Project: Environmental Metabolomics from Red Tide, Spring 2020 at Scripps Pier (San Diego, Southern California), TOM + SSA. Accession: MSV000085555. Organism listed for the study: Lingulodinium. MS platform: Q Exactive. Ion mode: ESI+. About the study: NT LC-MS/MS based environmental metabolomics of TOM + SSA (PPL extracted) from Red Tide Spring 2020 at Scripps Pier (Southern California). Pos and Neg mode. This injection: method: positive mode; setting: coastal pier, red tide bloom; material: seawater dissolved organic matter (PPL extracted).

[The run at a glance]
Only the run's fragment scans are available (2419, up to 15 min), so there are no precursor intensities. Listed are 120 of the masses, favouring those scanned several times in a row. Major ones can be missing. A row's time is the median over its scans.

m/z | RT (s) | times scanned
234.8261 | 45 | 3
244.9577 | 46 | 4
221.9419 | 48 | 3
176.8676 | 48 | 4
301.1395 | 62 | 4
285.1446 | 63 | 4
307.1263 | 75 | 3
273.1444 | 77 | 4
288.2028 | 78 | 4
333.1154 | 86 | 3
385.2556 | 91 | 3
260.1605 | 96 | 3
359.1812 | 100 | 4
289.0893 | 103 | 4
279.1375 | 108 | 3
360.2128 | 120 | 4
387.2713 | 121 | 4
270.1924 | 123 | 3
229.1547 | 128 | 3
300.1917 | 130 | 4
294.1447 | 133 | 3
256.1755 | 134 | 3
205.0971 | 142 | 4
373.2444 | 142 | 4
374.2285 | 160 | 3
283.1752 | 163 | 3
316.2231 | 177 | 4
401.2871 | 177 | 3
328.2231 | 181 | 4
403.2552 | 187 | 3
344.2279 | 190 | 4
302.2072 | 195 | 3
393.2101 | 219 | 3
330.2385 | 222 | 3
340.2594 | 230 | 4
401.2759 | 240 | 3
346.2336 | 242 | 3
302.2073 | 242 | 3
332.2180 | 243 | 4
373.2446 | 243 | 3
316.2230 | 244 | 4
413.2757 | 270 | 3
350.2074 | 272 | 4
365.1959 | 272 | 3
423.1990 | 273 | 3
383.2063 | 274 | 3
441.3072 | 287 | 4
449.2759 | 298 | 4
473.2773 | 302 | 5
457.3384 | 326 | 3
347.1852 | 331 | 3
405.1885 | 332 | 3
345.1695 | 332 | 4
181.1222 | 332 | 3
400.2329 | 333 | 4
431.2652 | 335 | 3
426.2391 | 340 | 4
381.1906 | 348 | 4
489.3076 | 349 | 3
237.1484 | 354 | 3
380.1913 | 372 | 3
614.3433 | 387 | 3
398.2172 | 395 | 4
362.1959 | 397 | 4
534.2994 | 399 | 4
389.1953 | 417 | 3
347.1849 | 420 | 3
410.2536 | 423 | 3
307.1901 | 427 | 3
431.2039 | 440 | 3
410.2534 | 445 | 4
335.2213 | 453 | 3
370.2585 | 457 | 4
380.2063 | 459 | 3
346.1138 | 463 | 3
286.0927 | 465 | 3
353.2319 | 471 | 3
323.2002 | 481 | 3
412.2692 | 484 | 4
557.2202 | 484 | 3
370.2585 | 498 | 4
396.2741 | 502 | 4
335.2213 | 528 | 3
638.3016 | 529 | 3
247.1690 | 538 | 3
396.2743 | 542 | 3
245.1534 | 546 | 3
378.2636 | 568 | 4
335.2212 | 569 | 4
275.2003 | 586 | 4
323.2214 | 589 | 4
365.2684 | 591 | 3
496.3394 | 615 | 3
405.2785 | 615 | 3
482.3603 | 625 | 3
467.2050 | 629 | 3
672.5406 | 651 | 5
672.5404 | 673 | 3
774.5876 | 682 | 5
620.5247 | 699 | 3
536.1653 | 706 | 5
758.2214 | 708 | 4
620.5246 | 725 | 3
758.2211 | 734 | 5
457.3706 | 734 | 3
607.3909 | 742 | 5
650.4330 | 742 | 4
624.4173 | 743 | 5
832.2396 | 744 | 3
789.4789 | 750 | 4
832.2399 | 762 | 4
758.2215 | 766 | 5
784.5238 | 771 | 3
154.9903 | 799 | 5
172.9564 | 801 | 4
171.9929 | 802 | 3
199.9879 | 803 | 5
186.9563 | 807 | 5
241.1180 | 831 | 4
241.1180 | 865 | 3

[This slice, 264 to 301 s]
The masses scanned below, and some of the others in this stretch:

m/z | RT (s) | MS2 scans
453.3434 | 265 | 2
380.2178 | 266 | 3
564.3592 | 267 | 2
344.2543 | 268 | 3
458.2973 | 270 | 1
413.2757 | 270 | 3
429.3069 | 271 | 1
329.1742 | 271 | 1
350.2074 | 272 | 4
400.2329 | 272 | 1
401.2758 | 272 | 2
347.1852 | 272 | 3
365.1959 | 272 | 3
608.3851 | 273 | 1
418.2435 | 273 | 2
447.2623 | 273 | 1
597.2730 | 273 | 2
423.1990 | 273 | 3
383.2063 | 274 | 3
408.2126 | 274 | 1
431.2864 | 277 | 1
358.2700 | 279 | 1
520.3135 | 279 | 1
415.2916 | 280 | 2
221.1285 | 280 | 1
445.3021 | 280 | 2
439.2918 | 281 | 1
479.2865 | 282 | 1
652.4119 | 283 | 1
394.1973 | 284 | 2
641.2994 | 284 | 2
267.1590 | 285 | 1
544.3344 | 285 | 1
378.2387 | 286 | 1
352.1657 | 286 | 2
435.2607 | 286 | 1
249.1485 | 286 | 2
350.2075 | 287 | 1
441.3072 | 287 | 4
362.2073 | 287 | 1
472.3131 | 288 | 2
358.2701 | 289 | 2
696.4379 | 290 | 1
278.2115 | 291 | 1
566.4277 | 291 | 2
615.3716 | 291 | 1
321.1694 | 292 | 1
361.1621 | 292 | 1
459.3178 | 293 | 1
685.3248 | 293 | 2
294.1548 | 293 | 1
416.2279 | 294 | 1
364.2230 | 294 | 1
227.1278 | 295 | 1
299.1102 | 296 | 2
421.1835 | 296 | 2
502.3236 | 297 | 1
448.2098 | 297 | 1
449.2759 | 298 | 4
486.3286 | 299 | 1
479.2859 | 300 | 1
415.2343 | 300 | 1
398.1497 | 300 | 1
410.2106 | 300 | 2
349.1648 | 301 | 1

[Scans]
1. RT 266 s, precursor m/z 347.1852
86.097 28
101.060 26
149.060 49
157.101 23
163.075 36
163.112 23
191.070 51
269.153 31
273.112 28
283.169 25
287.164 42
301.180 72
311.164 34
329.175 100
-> The ion is best explained as C20H27O5+.
Peak formulas, by exact mass: 101.060: C5H9O2+; 149.060: C9H9O2+ (C11H18O3 lost); 157.101: C12H13+ (C8H14O5 lost); 163.075: C10H11O2+ (C10H16O3 lost); 163.112: C11H15O+ (C9H12O4 lost); 191.070: C11H11O3+ (C9H16O2 lost); 269.153: C18H21O2+ (C2H6O3 lost); 273.112: C16H17O4+ (C4H10O lost); 283.169: C19H23O2+ (CH2O2 + H2O lost); 287.164: C18H23O3+ (C2H4O2 lost); 301.180: C19H25O3+ (CH2O2 lost); 311.164: C20H23O3+ (2 H2O lost); 329.175: C20H25O4+ (H2O lost)

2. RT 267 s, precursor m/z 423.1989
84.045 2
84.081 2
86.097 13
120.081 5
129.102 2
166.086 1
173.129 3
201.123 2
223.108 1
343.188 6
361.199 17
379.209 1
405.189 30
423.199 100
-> Mass differences fit H2O to 405.189. By mass alone: 173.129 C8H17N2O2+, 129.102 C6H13N2O+, 120.081 C8H10N+, 86.097 C5H12N+, 84.081 C5H10N+, 84.045 C4H6NO+. Commonly read as 120.081 (phenylalanine immonium), 86.097 (leucine or isoleucine immonium), though other structures fit. Tentative formulas, best first: C18H27N6O6+, score 0.21. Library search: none.

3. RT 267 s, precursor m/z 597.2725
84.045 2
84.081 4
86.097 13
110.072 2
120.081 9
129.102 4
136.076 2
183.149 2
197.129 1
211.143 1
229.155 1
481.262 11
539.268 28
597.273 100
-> By mass alone: 136.076 C8H10NO+, 129.102 C6H13N2O+, 120.081 C8H10N+, 110.072 C5H8N3+, 86.097 C5H12N+, 84.081 C5H10N+, 84.045 C4H6NO+. Commonly read as 120.081 (phenylalanine immonium), though other structures fit. Tentative formulas, best first: C32H42N2O7P+, score 0.15. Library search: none.

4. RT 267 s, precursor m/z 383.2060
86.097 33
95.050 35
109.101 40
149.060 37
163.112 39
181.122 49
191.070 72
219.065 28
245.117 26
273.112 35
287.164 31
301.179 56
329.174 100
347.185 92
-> Mass differences fit 2 H2O to 347.185, 3 H2O to 329.174. By mass alone: 163.112 C11H15O+, 109.101 C8H13+, 95.050 C6H7O+, 86.097 C5H12N+. Commonly read as 86.097 (leucine or isoleucine immonium), though other structures fit. No confident formula. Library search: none.

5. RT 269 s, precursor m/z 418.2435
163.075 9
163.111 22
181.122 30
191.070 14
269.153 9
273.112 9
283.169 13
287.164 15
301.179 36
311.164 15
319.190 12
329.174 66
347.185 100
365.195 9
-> Ion formula probably C20H36NO8+.
Peak formulas, by exact mass: 163.075: C10H11O2+; 163.111: C11H15O+; 181.122: C11H17O2+; 191.070: C11H11O3+; 269.153: C18H21O2+; 283.169: C19H23O2+; 287.164: C18H23O3+; 301.179: C19H25O3+; 319.190: C19H27O4+; 329.174: C20H25O4+; 347.185: C20H27O5+; 365.195: C20H29O6+ (2 H2O + NH3 lost)

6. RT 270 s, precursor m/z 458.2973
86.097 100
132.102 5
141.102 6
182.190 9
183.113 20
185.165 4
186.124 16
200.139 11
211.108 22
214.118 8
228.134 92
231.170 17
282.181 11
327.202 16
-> Ion C21H40N5O6+, likely [M+H]+ of C21H39N5O6; structure open.
Peak formulas, by exact mass: 86.097: C5H12N+; 132.102: C6H14NO2+; 141.102: C7H13N2O+; 182.190: C12H24N+; 183.113: C9H15N2O2+; 185.165: C10H21N2O+; 186.124: C8H16N3O2+; 200.139: C9H18N3O2+; 211.108: C10H15N2O3+; 214.118: C9H16N3O3+; 228.134: C10H18N3O3+; 231.170: C11H23N2O3+; 282.181: C14H24N3O3+ (C7H16N2O3 lost); 327.202: C15H27N4O4+ (C6H13NO2 lost)

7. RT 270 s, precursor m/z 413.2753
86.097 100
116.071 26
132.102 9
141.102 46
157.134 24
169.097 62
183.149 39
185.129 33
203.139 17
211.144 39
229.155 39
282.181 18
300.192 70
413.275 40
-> Ion C20H37N4O5+, likely [M+H]+ of C20H36N4O5; structure open. Class: Polypeptides.
Peak formulas, by exact mass: 86.097: C5H12N+; 116.071: C5H10NO2+; 132.102: C6H14NO2+; 141.102: C7H13N2O+; 157.134: C8H17N2O+; 169.097: C8H13N2O2+; 183.149: C10H19N2O+; 185.129: C9H17N2O2+; 203.139: C9H19N2O3+; 211.144: C11H19N2O2+; 229.155: C11H21N2O3+ (C9H16N2O2 lost); 282.181: C14H24N3O3+ (C6H13NO2 lost); 300.192: C14H26N3O4+ (C6H11NO lost); 413.275: precursor

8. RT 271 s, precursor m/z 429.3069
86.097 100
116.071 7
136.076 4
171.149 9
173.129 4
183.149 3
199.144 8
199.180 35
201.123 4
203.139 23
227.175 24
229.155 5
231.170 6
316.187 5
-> Ion C21H41N4O5+, likely [M+H]+ of C21H40N4O5; structure open.
Peak formulas, by exact mass: 86.097: C5H12N+; 116.071: C5H10NO2+; 171.149: C9H19N2O+; 173.129: C8H17N2O2+; 199.144: C10H19N2O2+; 199.180: C11H23N2O+; 201.123: C9H17N2O3+; 203.139: C9H19N2O3+; 227.175: C12H23N2O2+; 229.155: C11H21N2O3+; 231.170: C11H23N2O3+ (C10H18N2O2 lost); 316.187: C14H26N3O5+ (C7H15N lost)

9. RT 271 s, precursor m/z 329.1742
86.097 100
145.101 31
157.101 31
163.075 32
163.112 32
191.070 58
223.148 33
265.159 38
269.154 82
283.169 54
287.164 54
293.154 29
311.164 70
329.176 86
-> Mass differences fit H2O to 311.164, C2H2O to 287.164, CH2O2 to 283.169, C2H4O2 to 269.154. By mass alone: 163.112 C11H15O+, 157.101 C12H13+, 145.101 C11H13+, 86.097 C5H12N+. Commonly read as 86.097 (leucine or isoleucine immonium), though other structures fit. No confident formula. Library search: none.

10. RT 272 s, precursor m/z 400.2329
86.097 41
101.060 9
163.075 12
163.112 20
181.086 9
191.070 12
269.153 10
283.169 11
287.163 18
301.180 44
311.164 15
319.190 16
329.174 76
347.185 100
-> Ion formula probably C20H34NO7+.
Peak formulas, by exact mass: 101.060: C5H9O2+; 163.075: C10H11O2+; 163.112: C11H15O+; 181.086: C10H13O3+; 191.070: C11H11O3+; 269.153: C18H21O2+; 283.169: C19H23O2+; 301.180: C19H25O3+; 311.164: C20H23O3+; 319.190: C19H27O4+; 329.174: C20H25O4+; 347.185: C20H27O5+ (2 H2O + NH3 lost)

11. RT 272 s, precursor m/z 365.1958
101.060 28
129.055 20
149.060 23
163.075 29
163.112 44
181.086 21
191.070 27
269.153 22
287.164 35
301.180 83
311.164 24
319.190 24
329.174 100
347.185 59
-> Ion C20H29O6+, likely [M+H]+ of C20H28O6; structure open.
Peak formulas, by exact mass: 101.060: C5H9O2+; 129.055: C6H9O3+; 149.060: C9H9O2+; 163.075: C10H11O2+; 163.112: C11H15O+; 181.086: C10H13O3+ (C10H16O3 lost); 191.070: C11H11O3+ (C9H18O3 lost); 269.153: C18H21O2+; 287.164: C18H23O3+ (C2H6O3 lost); 301.180: C19H25O3+ (CH2O2 + H2O lost); 311.164: C20H23O3+ (3 H2O lost); 319.190: C19H27O4+ (CH2O2 lost); 329.174: C20H25O4+ (2 H2O lost); 347.185: C20H27O5+ (H2O lost)

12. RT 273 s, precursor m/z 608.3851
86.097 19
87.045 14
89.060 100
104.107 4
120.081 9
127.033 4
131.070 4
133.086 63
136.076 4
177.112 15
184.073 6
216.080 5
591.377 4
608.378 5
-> [M+NH4]+ of C26H54O14; best candidate, uncertain: HO-PEG13-OH, OCCOCCOCCOCCOCCOCCOCCOCCOCCOCCOCCOCCOCCO. Class: Organooxygen compounds.
Structure candidates for C26H54O14 [M+NH4]+, most likely first: 0.51 HO-PEG13-OH, OCCOCCOCCOCCOCCOCCOCCOCCOCCOCCOCCOCCOCCO; 0.49 not listed
Peak formulas, by exact mass: 87.045: C4H7O2+; 89.060: C4H9O2+; 131.070: C6H11O3+; 133.086: C6H13O3+; 177.112: C8H17O4+; 216.080: C16H10N+

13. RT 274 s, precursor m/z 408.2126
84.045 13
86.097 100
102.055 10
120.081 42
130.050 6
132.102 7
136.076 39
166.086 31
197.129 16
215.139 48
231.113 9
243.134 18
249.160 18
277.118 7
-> Ion C20H30N3O6+, likely [M+H]+ of C20H29N3O6; structure open. Class: Polypeptides.
Structure candidates for C20H29N3O6 [M+H]+, most likely first: 0.08 Glu-Leu-Phe, CC(C)CC(NC(=O)C(N)CCC(=O)O)C(=O)NC(Cc1ccccc1)C(=O)O; 0.03 Glu-Ile-Phe, CCC(C)C(NC(=O)C(N)CCC(=O)O)C(=O)NC(Cc1ccccc1)C(=O)O; 0.89 not listed
Peak formulas, by exact mass: 84.045: C4H6NO+; 86.097: C5H12N+; 102.055: C4H8NO2+; 120.081: C8H10N+; 130.050: C5H8NO3+; 132.102: C6H14NO2+; 136.076: C8H10NO+; 166.086: C9H12NO2+; 197.129: C10H17N2O2+; 215.139: C10H19N2O3+ (C10H11NO3 lost); 231.113: C13H15N2O2+ (C7H15NO4 lost); 243.134: C11H19N2O4+ (C9H11NO2 lost); 249.160: C14H21N2O2+ (C6H9NO4 lost); 277.118: C14H17N2O4+ (C6H13NO2 lost)

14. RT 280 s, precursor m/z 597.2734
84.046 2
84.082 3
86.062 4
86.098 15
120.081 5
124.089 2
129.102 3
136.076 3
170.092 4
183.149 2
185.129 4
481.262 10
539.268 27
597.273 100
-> By mass alone: 170.092 C7H12N3O2+, 136.076 C8H10NO+, 129.102 C6H13N2O+, 120.081 C8H10N+. Commonly read as 120.081 (phenylalanine immonium), though other structures fit. No confident formula. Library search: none.

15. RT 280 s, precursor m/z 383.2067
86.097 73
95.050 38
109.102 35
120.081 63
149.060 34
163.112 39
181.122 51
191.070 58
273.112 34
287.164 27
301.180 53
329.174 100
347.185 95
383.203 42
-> Mass differences fit 2 H2O to 347.185, 3 H2O to 329.174. By mass alone: 163.112 C11H15O+, 120.081 C8H10N+, 109.102 C8H13+, 95.050 C6H7O+, 86.097 C5H12N+. Commonly read as 120.081 (phenylalanine immonium), 86.097 (leucine or isoleucine immonium), though other structures fit. No confident formula. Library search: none.

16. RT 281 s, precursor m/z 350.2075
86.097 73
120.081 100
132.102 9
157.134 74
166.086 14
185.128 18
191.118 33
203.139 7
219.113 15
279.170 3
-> Ion C18H28N3O4+, likely [M+H]+ of C18H27N3O4; structure open.
Structure candidates for C18H27N3O4 [M+H]+, most likely first: 0.16 Ala-Phe-Leu, CC(C)CC(NC(=O)C(Cc1ccccc1)NC(=O)C(C)N)C(=O)O; 0.12 Ala-Phe-Ile, CCC(C)C(NC(=O)C(Cc1ccccc1)NC(=O)C(C)N)C(=O)O; 0.72 not listed
Peak formulas, by exact mass: 86.097: C5H12N+; 120.081: C8H10N+; 132.102: C6H14NO2+; 157.134: C8H17N2O+ (C10H11NO3 lost); 166.086: C9H12NO2+ (C9H16N2O2 lost); 185.128: C9H17N2O2+ (C9H11NO2 lost); 191.118: C11H15N2O+ (C7H13NO3 lost); 203.139: C9H19N2O3+ (C9H9NO lost); 219.113: C12H15N2O2+ (C6H13NO2 lost)

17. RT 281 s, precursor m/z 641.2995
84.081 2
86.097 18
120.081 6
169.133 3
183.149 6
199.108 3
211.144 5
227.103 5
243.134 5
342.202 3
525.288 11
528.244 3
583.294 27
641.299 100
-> By mass alone: 169.133 C9H17N2O+, 120.081 C8H10N+, 86.097 C5H12N+, 84.081 C5H10N+. Commonly read as 120.081 (phenylalanine immonium), 86.097 (leucine or isoleucine immonium), though other structures fit. No confident formula. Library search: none.

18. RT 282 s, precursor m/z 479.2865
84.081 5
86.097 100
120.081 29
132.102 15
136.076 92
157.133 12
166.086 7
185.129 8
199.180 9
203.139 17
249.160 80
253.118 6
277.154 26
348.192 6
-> By mass alone: 157.133 C8H17N2O+, 136.076 C8H10NO+, 132.102 C6H14NO2+, 120.081 C8H10N+, 86.097 C5H12N+. Commonly read as 136.076 (tyrosine immonium), 120.081 (phenylalanine immonium), 86.097 (leucine or isoleucine immonium), though other structures fit. Tentative formulas, best first: C24H39N4O6+, score 0.09. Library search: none.

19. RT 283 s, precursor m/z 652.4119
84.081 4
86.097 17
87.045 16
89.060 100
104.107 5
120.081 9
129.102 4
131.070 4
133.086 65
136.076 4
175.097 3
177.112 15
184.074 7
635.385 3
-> Likely HO-PEG14-OH, OCCOCCOCCOCCOCCOCCOCCOCCOCCOCCOCCOCCOCCOCCO (C28H58O15, [M+NH4]+).
Structure candidates for C28H58O15 [M+NH4]+, most likely first: 0.83 HO-PEG14-OH, OCCOCCOCCOCCOCCOCCOCCOCCOCCOCCOCCOCCOCCOCCO; 0.17 not listed
Peak formulas, by exact mass: 87.045: C4H7O2+; 89.060: C4H9O2+ (*CCOCCO); 131.070: C6H11O3+; 133.086: C6H13O3+ (*CCOCCOCCO); 177.112: C8H17O4+ (*CCOCCOCCOCCO)

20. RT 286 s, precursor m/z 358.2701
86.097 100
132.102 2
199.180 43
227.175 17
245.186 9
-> Ion C18H36N3O4+, likely [M+H]+ of C18H35N3O4; structure open.
Structure candidates for C18H35N3O4 [M+H]+, most likely first: 0.15 Leu-leu-leu, CC(C)CC(N)C(=O)NC(CC(C)C)C(=O)NC(CC(C)C)C(=O)O; 0.04 Ile-Ile-Ile, CCC(C)C(N)C(=O)NC(C(=O)NC(C(=O)O)C(C)CC)C(C)CC; 0.81 not listed
Peak formulas, by exact mass: 86.097: C5H12N+; 199.180: C11H23N2O+ (C7H13NO3 lost); 227.175: C12H23N2O2+ (C6H13NO2 lost); 245.186: C12H25N2O3+ (C6H11NO lost)

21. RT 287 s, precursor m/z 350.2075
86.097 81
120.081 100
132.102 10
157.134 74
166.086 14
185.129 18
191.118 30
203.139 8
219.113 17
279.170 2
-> Ion C18H28N3O4+, likely [M+H]+ of C18H27N3O4; structure open.
Structure candidates for C18H27N3O4 [M+H]+, most likely first: 0.16 Ala-Phe-Leu, CC(C)CC(NC(=O)C(Cc1ccccc1)NC(=O)C(C)N)C(=O)O; 0.12 Ala-Phe-Ile, CCC(C)C(NC(=O)C(Cc1ccccc1)NC(=O)C(C)N)C(=O)O; 0.72 not listed
Peak formulas, by exact mass: 86.097: C5H12N+; 120.081: C8H10N+; 132.102: C6H14NO2+; 157.134: C8H17N2O+ (C10H11NO3 lost); 166.086: C9H12NO2+ (C9H16N2O2 lost); 185.129: C9H17N2O2+ (C9H11NO2 lost); 191.118: C11H15N2O+ (C7H13NO3 lost); 203.139: C9H19N2O3+ (C9H9NO lost); 219.113: C12H15N2O2+ (C6H13NO2 lost)

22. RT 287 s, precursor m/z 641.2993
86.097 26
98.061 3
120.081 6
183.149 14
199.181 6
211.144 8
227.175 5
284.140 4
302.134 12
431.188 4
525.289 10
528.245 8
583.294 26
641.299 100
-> By mass alone: 120.081 C8H10N+, 98.061 C5H8NO+, 86.097 C5H12N+. Commonly read as 120.081 (phenylalanine immonium), 86.097 (leucine or isoleucine immonium), though other structures fit. No confident formula. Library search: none.

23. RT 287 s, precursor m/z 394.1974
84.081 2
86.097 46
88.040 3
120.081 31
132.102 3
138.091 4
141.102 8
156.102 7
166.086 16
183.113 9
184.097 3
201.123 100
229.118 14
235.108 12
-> Tentatively Asp-Ile-Phe, CCC(C)C(NC(=O)C(N)CC(=O)O)C(=O)NC(Cc1ccccc1)C(=O)O or a related isomer (C19H27N3O6, [M+H]+). Class: Polypeptides.
Peak formulas, by exact mass: 86.097: C5H12N+; 120.081: C8H10N+; 138.091: C8H12NO+; 141.102: C7H13N2O+; 156.102: C8H14NO2+; 166.086: C9H12NO2+; 183.113: C9H15N2O2+; 201.123: C9H17N2O3+ (C10H11NO3 lost); 229.118: C10H17N2O4+ (C9H11NO2 lost); 235.108: C12H15N2O3+ (C7H13NO3 lost)

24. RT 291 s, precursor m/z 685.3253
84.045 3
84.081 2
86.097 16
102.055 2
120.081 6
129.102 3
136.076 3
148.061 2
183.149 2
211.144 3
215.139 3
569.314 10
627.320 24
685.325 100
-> By mass alone: 148.061 C5H10NO4+, 136.076 C8H10NO+, 129.102 C6H13N2O+, 120.081 C8H10N+, 102.055 C4H8NO2+, 86.097 C5H12N+, 84.081 C5H10N+, 84.045 C4H6NO+. Commonly read as 120.081 (phenylalanine immonium), though other structures fit. Tentative formulas, best first: C26H49N6O15+, score 0.22. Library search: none.

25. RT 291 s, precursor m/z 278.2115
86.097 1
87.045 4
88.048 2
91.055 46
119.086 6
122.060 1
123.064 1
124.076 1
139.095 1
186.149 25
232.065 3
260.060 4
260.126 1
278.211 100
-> Ion C17H28NO2+, likely [M]+ of C17H28NO2; structure open.
Structure candidates, most likely first: 0.18 C[N+](C)(CCCCCCCC(=O)O)Cc1ccccc1 as [M]+ (in silico); 0.04 10-(benzylamino)decanoic acid, O=C(O)CCCCCCCCCNCc1ccccc1 as [M+H]+; 0.78 not listed
Peak formulas, by exact mass: 87.045: C4H7O2+ (C13H21N lost); 91.055: C7H7+ (C10H21NO2 lost); 119.086: C9H11+ (C8H17NO2 lost); 186.149: C10H20NO2+ (C7H8 lost); 278.211: precursor

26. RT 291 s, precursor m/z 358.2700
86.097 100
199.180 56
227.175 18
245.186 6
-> Ion C18H36N3O4+, likely [M+H]+ of C18H35N3O4; structure open.
Structure candidates for C18H35N3O4 [M+H]+, most likely first: 0.15 Leu-leu-leu, CC(C)CC(N)C(=O)NC(CC(C)C)C(=O)NC(CC(C)C)C(=O)O; 0.04 Ile-Ile-Ile, CCC(C)C(N)C(=O)NC(C(=O)NC(C(=O)O)C(C)CC)C(C)CC; 0.81 not listed
Peak formulas, by exact mass: 86.097: C5H12N+; 199.180: C11H23N2O+ (C7H13NO3 lost); 227.175: C12H23N2O2+ (C6H13NO2 lost); 245.186: C12H25N2O3+ (C6H11NO lost)

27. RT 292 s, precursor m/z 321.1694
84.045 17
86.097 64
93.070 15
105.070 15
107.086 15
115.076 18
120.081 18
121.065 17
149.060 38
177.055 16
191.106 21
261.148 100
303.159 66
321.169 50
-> Mass differences fit H2O to 303.159, C2H4O2 to 261.148. By mass alone: 121.065 C8H9O+, 120.081 C8H10N+, 115.076 C6H11O2+, 107.086 C8H11+, 105.070 C8H9+, 93.070 C7H9+, 86.097 C5H12N+. Commonly read as 120.081 (phenylalanine immonium), 86.097 (leucine or isoleucine immonium), though other structures fit. No confident formula. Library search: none.

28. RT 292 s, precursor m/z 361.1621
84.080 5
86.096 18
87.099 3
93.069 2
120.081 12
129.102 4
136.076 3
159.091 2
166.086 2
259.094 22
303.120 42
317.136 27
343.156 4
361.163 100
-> By mass alone: 136.076 C8H10NO+, 129.102 C6H13N2O+, 120.081 C8H10N+. Commonly read as 120.081 (phenylalanine immonium), though other structures fit. No confident formula. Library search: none.

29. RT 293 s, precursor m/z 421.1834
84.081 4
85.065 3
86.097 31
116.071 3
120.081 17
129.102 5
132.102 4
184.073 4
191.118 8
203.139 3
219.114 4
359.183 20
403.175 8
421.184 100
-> By mass alone: 132.102 C6H14NO2+, 129.102 C6H13N2O+, 120.081 C8H10N+, 116.071 C5H10NO2+, 86.097 C5H12N+, 85.065 C5H9O+, 84.081 C5H10N+. Commonly read as 120.081 (phenylalanine immonium), though other structures fit. No confident formula. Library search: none.

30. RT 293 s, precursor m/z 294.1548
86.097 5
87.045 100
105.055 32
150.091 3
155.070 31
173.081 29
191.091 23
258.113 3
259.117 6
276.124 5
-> [M+NH4]+ of C12H20O7; best candidate, uncertain: 3R-[3R-(3R-Hydroxybutyryloxy)-butyryloxy)buteric acid, CC(O)CC(=O)OC(C)CC(=O)OC(C)CC(=O)O. Class: Carboxylic acids and derivatives.
Structure candidates for C12H20O7 [M+NH4]+, most likely first: 0.70 3R-[3R-(3R-Hydroxybutyryloxy)-butyryloxy)buteric acid, CC(O)CC(=O)OC(C)CC(=O)OC(C)CC(=O)O; 0.30 not listed
Peak formulas, by exact mass: 87.045: C4H7O2+; 105.055: C4H9O3+ (C8H15NO4 lost); 155.070: C8H11O3+; 173.081: C8H13O4+ (C4H11NO3 lost); 191.091: C8H15O5+ (C4H9NO2 lost); 259.117: C12H19O6+ (H2O + NH3 lost)

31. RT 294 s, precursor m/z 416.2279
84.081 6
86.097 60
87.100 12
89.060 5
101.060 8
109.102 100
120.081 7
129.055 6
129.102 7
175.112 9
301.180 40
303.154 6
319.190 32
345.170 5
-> Ion formula probably C20H34NO8+.
Peak formulas, by exact mass: 89.060: C4H9O2+; 101.060: C5H9O2+; 109.102: C8H13+; 129.055: C6H9O3+; 175.112: C12H15O+; 301.180: C19H25O3+; 319.190: C19H27O4+; 345.170: C20H25O5+

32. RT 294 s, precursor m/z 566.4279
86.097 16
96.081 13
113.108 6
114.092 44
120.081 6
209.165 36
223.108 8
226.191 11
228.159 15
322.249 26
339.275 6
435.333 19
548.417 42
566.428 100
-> [M+H]+ of C30H55N5O5; best candidate, uncertain: O=C1CCCCCNC(=O)CCCCCNC(=O)CCCCCNC(=O)CCCCCNC(=O)CCCCCN1.
Structure candidates for C30H55N5O5 [M+H]+, most likely first: 0.57 O=C1CCCCCNC(=O)CCCCCNC(=O)CCCCCNC(=O)CCCCCNC(=O)CCCCCN1; 0.43 not listed
Peak formulas, by exact mass: 86.097: C5H12N+; 96.081: C6H10N+; 113.108: C6H13N2+; 114.092: C6H12NO+; 120.081: C8H10N+; 209.165: C12H21N2O+; 223.108: C11H15N2O3+; 226.191: C12H24N3O+; 228.159: C12H22NO3+; 322.249: C18H32N3O2+; 339.275: C18H35N4O2+; 435.333: C24H43N4O3+ (C6H13NO2 lost); 548.417: C30H54N5O4+ (H2O lost); 566.428: precursor

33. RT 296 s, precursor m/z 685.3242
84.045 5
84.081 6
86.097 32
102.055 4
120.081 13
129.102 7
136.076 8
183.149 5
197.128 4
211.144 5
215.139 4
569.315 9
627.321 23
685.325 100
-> By mass alone: 136.076 C8H10NO+, 129.102 C6H13N2O+, 120.081 C8H10N+, 102.055 C4H8NO2+, 86.097 C5H12N+, 84.081 C5H10N+, 84.045 C4H6NO+. Commonly read as 136.076 (tyrosine immonium), 120.081 (phenylalanine immonium), 84.081 (lysine or pipecolate immonium), though other structures fit. Tentative formulas, best first: C26H49N6O15+, score 0.29. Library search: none.

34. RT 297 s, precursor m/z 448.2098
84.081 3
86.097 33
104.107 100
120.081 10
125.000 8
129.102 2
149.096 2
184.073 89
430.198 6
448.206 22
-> By mass alone: 120.081 C8H10N+, 104.107 C5H14NO+, 86.097 C5H12N+. Commonly read as 104.107 (choline), though other structures fit. No confident formula. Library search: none.

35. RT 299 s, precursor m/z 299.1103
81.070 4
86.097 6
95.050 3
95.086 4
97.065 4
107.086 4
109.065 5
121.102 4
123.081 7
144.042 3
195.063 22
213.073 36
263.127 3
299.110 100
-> Appears at about the same time as scan 30, and the two masses fit one molecule, C12H20O7, as [M+NH4]+ there and [M+Na]+ here. From this scan alone: By mass alone: 123.081 C8H11O+, 121.102 C9H13+, 109.065 C7H9O+, 107.086 C8H11+, 97.065 C6H9O+, 95.086 C7H11+, 95.050 C6H7O+, 86.097 C5H12N+, 81.070 C6H9+. Commonly read as 86.097 (leucine or isoleucine immonium), though other structures fit. No confident formula. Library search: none.

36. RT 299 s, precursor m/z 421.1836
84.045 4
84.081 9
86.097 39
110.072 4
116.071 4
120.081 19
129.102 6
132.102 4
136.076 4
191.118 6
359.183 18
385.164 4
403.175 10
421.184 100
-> Mass differences fit H2O to 403.175. By mass alone: 136.076 C8H10NO+, 132.102 C6H14NO2+, 129.102 C6H13N2O+, 120.081 C8H10N+, 116.071 C5H10NO2+, 110.072 C5H8N3+, 86.097 C5H12N+, 84.081 C5H10N+. Commonly read as 120.081 (phenylalanine immonium), 84.081 (lysine or pipecolate immonium), though other structures fit. No confident formula. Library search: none.

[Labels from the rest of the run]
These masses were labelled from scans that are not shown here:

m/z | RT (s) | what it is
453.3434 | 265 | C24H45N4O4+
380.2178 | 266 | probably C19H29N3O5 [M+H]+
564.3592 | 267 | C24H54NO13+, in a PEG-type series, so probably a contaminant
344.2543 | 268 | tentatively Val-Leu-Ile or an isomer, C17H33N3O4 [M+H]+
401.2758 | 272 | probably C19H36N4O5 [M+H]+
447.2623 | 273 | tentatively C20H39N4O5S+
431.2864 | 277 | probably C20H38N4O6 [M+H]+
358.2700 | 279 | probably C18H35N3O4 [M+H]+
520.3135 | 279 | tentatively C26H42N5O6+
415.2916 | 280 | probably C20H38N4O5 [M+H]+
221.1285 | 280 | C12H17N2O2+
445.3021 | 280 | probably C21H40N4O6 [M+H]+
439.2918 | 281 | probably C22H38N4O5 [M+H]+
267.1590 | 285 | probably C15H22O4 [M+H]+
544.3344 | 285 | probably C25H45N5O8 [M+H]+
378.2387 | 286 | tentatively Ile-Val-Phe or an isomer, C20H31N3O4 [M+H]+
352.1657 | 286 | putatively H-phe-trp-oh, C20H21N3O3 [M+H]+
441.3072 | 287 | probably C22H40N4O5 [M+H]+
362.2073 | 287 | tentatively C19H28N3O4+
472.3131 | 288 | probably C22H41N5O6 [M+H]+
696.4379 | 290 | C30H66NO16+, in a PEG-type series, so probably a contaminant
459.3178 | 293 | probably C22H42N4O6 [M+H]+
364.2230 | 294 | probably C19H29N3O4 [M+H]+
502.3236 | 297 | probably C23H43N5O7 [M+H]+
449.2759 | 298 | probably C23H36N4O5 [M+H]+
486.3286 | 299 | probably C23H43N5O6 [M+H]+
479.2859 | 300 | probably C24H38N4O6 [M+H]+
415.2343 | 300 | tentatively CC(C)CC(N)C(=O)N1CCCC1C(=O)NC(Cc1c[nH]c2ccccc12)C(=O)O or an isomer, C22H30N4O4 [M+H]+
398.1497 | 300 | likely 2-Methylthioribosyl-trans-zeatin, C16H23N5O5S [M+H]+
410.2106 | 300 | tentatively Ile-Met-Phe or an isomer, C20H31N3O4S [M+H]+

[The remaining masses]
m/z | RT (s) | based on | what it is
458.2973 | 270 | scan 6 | probably C21H39N5O6 [M+H]+
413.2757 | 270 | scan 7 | probably C20H36N4O5 [M+H]+
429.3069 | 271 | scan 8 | probably C21H40N4O5 [M+H]+
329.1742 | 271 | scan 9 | no label
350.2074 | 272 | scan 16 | probably C18H27N3O4 [M+H]+
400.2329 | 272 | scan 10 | tentatively C20H34NO7+
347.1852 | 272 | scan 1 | C20H27O5+
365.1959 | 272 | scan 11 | probably C20H28O6 [M+H]+
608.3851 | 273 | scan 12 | tentatively HO-PEG13-OH, C26H54O14 [M+NH4]+, usually a lab contaminant
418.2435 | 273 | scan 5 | tentatively C20H36NO8+
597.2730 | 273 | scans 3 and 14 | no label
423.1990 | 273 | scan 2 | no label
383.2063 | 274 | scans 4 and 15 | no label
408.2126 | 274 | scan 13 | probably C20H29N3O6 [M+H]+
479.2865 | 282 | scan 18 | no label
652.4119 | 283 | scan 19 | likely HO-PEG14-OH, C28H58O15 [M+NH4]+, usually a lab contaminant
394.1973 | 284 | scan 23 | tentatively Asp-Ile-Phe or an isomer, C19H27N3O6 [M+H]+
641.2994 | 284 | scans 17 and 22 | no label
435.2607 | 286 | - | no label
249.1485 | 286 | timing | probably [M+H-H2O]+ of the molecule that gives 267.1590 (C15H22O4)
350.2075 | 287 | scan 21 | probably C18H27N3O4 [M+H]+
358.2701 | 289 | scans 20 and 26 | probably C18H35N3O4 [M+H]+
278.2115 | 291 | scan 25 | probably C17H28NO2 [M]+
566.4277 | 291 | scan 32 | tentatively O=C1CCCCCNC(=O)CCCCCNC(=O)CCCCCNC(=O)CCCCCNC(=O)CCCCCN1, C30H55N5O5 [M+H]+, usually a lab contaminant
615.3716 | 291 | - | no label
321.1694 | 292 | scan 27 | no label
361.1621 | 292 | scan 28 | no label
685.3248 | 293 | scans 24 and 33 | no label
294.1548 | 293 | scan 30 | tentatively 3R-[3R-(3R-Hydroxybutyryloxy)-butyryloxy)buteric acid, C12H20O7 [M+NH4]+
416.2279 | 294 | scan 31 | tentatively C20H34NO8+
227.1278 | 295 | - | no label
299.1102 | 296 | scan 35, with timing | probably [M+Na]+ of the molecule that gives 294.1548 (C12H20O7)
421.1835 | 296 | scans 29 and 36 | no label
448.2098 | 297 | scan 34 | no label
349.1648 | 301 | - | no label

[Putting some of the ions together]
- At 285 s, 2 masses probably come from one molecule, C15H22O4: 267.1590 [M+H]+ and 249.1485 [M+H-H2O]+.
- At 293 s, 2 masses probably come from one molecule, tentatively 3R-[3R-(3R-Hydroxybutyryloxy)-butyryloxy)buteric acid (C12H20O7): 294.1548 [M+NH4]+ and 299.1102 [M+Na]+.